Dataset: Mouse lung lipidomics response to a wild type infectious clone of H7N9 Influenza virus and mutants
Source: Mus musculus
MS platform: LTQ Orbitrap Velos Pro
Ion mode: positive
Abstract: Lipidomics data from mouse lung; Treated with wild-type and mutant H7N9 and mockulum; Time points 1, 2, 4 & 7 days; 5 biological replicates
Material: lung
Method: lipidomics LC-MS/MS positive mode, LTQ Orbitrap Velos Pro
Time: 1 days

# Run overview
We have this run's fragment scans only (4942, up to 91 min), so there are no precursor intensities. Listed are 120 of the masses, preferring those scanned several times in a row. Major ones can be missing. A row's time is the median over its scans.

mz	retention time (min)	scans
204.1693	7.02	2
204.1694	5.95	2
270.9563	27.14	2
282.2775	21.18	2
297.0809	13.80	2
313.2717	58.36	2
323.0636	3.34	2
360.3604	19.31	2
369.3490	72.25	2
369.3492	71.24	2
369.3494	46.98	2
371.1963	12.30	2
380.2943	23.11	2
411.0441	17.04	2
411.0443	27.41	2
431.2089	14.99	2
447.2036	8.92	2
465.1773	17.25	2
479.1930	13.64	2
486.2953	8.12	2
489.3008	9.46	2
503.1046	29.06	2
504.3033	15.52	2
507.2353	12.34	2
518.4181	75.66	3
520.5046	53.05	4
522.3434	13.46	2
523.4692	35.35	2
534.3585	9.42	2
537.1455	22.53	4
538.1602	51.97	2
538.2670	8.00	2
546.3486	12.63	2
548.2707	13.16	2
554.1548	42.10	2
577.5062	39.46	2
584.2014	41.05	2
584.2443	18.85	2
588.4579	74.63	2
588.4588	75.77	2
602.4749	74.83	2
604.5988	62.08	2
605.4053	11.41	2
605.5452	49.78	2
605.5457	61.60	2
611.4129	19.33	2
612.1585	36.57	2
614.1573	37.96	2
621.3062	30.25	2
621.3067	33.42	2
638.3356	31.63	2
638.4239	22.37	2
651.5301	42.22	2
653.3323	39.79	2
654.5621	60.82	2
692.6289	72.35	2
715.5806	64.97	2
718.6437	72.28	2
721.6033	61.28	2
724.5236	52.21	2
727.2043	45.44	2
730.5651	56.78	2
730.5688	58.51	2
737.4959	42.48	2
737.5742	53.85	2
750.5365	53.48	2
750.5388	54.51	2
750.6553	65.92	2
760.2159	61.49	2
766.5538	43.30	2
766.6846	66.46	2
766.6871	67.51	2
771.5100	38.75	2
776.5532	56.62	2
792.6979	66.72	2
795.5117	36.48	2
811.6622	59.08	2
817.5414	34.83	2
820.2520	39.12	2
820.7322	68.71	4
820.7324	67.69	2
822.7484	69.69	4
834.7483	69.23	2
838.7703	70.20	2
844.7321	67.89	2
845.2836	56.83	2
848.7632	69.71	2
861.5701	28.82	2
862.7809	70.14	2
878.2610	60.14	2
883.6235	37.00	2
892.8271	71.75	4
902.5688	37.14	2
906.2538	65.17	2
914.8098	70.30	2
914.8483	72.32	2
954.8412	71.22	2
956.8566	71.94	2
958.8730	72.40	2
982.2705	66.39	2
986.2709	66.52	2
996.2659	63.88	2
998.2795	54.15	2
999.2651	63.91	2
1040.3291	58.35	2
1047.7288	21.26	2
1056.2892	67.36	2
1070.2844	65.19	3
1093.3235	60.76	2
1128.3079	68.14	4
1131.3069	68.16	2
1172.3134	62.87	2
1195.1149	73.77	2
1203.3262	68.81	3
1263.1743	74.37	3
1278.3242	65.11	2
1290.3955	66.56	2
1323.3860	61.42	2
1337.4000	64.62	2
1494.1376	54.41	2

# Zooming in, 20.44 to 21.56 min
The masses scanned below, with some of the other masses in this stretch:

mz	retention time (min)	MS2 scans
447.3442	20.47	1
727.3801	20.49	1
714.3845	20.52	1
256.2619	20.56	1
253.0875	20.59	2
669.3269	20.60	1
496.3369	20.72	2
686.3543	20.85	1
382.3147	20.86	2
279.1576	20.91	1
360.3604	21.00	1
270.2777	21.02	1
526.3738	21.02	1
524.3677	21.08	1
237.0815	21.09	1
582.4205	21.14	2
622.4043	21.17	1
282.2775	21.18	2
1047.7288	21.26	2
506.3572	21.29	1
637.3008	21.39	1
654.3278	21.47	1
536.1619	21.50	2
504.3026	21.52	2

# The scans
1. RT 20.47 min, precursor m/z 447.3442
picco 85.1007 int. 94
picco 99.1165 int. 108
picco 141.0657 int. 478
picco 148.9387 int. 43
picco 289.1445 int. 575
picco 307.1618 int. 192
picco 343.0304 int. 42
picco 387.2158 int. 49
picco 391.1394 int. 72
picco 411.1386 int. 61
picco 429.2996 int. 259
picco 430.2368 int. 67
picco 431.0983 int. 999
Low-mass fragments fit 141.0657 C6H9N2O2+, 99.1165 C7H15+, 85.1007 C6H13+.

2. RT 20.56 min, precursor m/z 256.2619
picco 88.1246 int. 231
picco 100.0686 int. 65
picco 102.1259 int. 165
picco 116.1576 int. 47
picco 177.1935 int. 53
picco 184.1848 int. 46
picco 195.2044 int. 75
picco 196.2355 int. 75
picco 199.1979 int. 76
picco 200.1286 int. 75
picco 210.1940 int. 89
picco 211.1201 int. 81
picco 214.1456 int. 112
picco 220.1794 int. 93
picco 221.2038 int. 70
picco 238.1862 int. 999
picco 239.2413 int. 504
Tentative composition C16H34NO+. Some main peaks are unassigned, so the spectrum may be mixed.

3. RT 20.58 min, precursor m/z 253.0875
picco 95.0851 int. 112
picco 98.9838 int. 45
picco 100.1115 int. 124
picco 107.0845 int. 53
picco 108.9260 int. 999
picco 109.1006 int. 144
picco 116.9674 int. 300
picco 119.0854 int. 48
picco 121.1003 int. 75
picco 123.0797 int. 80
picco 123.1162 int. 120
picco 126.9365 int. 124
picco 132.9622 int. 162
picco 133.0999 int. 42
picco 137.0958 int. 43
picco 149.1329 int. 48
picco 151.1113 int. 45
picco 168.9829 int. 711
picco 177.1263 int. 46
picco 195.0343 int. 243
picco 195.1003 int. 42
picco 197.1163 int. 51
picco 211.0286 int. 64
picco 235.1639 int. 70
Low-mass fragments fit 123.1162 C9H15+, 123.0797 C8H11O+, 121.1003 C9H13+, 109.1006 C8H13+, 107.0845 C8H11+, 95.0851 C7H11+.

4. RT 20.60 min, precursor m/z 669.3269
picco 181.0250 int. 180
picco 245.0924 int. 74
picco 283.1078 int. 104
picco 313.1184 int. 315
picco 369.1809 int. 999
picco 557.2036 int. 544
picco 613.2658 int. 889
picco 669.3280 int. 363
Ranked ion formulas (unconfirmed): C34H55O9P2+ 0.16; C41H46N2NaO5+ 0.12. Precursor loses C4H8 to 613.2658.

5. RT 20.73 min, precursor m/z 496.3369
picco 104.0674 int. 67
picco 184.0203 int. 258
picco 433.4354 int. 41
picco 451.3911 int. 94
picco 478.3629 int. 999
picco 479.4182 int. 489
Tentative composition C24H51NO7P+. A better scan would help confirm this. Some main peaks are unassigned, so the spectrum may be mixed.

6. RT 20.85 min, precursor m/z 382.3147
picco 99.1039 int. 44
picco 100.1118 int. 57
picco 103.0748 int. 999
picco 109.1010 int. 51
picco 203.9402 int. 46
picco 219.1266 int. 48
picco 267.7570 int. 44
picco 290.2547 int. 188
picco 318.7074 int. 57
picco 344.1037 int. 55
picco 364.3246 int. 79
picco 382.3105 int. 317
Low-mass fragments fit 109.1010 C8H13+, 103.0748 C5H11O2+, 100.1118 C6H14N+.

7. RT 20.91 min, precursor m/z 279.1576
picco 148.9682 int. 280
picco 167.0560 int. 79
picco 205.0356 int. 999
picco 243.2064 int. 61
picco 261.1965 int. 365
Tentative composition C16H23O4+. A better scan would help confirm this. Some main peaks are unassigned, so the spectrum may be mixed.

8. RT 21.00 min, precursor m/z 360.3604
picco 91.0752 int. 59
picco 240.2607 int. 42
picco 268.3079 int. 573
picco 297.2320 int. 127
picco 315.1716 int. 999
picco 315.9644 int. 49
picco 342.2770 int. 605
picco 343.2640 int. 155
Tentative composition C25H46N+. A better scan would help confirm this.

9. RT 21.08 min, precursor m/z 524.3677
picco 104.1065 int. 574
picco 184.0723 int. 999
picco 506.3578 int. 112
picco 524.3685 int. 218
lysophosphatidylcholine; LPC 18:0; C26H54NO7P; [M+H]+.
Peak formulas, by exact mass: 104.1065 C5H14NO+; 184.0723 C5H15NO4P+; 506.3578 C26H53NO6P+ (H2O lost); 524.3685 precursor

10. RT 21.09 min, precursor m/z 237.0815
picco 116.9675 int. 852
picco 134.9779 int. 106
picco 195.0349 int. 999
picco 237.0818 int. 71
Likely inorganic or metal-containing ion.

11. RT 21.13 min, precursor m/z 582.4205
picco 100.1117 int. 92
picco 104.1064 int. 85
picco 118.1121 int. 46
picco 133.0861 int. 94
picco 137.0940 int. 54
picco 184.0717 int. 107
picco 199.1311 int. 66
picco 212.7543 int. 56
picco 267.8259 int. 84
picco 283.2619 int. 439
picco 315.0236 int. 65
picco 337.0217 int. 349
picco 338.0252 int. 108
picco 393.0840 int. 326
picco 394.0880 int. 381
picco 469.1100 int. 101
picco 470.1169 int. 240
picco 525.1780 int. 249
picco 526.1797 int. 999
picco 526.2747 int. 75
Low-mass fragments fit 104.1064 C5H14NO+, 100.1117 C6H14N+.

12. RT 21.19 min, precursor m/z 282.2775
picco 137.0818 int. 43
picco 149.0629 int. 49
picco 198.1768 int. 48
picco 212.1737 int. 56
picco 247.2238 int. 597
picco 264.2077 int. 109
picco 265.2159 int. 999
Tentative composition C18H36NO+. Some main peaks are unassigned, so the spectrum may be mixed.

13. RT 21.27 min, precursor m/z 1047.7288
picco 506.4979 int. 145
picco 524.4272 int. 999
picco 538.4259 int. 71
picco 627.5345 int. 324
The ion is C52H109N2O14P2+. A better scan would help confirm this. Some main peaks are unassigned, so the spectrum may be mixed.

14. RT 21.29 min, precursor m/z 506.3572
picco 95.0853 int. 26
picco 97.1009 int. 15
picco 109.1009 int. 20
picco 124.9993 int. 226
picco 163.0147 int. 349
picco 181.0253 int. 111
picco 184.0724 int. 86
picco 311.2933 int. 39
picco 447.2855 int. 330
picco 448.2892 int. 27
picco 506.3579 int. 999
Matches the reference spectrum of LPC O-18:2: C26H52NO6P, ion [M+H]+.
Peak formulas, by exact mass: 124.9993 C2H6O4P+; 163.0147 C5H8O4P+; 181.0253 C5H10O5P+; 184.0724 C5H15NO4P+; 447.2855 C23H44O6P+ (C3H9N lost); 506.3579 precursor

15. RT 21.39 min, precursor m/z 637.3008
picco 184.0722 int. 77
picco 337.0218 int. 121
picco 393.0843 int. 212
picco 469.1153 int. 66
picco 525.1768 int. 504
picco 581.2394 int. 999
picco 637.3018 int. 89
[M+H]+ of C33H50O8P2; best candidate, uncertain: CC(C)(C)c1ccc(OP2(=O)OCC3(CO2)COP(=O)(Oc2ccc(C(C)(C)C)cc2C(C)(C)C)OC3)c(C(C)(C)C)c1. A better scan would help confirm this.
Peak formulas, by exact mass: 337.0218 C11H15O8P2+; 393.0843 C15H23O8P2+; 469.1153 C21H27O8P2+; 525.1768 C25H35O8P2+; 581.2394 C29H43O8P2+ (C4H8 lost); 637.3018 precursor
Chance of each structure for C33H50O8P2 [M+H]+: CC(C)(C)c1ccc(OP2(=O)OCC3(CO2)COP(=O)(Oc2ccc(C(C)(C)C)cc2C(C)(C)C)OC3)c(C(C)(C)C)c1: 0.60; not listed: 0.40

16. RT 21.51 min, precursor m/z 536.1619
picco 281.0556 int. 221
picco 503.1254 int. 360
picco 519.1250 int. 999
Likely siloxane background ion. A better scan would help confirm this.

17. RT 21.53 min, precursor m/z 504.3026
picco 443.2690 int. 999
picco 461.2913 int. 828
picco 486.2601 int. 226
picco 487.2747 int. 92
The ion is C23H48NNaO7P+. A better scan would help confirm this. Some main peaks are unassigned, so the spectrum may be mixed.

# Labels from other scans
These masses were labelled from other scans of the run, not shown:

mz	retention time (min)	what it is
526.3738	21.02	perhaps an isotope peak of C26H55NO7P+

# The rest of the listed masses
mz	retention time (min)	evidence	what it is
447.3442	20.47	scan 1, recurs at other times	unassigned (perhaps background, or a peak's tail)
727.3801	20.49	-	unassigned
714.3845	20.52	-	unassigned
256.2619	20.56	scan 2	tentatively C16H34NO+ (the spectrum may be mixed)
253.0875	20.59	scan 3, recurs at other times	unassigned (perhaps background, or a peak's tail)
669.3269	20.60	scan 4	unassigned
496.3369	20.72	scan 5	tentatively C24H51NO7P+ (the spectrum may be mixed)
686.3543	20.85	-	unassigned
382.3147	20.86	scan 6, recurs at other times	unassigned (perhaps background, or a peak's tail)
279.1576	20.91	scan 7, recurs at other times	tentatively C16H23O4+ (the spectrum may be mixed) (perhaps background, or a peak's tail)
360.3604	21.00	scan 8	tentatively C25H46N+
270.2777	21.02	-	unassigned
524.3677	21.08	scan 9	LPC 18:0, C26H54NO7P [M+H]+
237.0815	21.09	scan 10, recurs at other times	probably an inorganic or metal-containing ion (perhaps background, or a peak's tail)
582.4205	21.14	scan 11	unassigned
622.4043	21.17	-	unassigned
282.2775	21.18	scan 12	tentatively C18H36NO+ (the spectrum may be mixed)
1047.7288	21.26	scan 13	probably C52H109N2O14P2+ (the spectrum may be mixed)
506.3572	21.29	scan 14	putatively LPC O-18:2, C26H52NO6P [M+H]+
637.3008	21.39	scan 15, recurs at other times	tentatively CC(C)(C)c1ccc(OP2(=O)OCC3(CO2)COP(=O)(Oc2ccc(C(C)(C)C)cc2C(C)(C)C)OC3)c(C(C)(C)C)c1, C33H50O8P2 [M+H]+, usually a lab contaminant (perhaps background, or a peak's tail)
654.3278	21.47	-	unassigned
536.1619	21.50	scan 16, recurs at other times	probably a siloxane background ion (perhaps background, or a peak's tail)
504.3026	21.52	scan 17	probably C23H48NNaO7P+ (the spectrum may be mixed)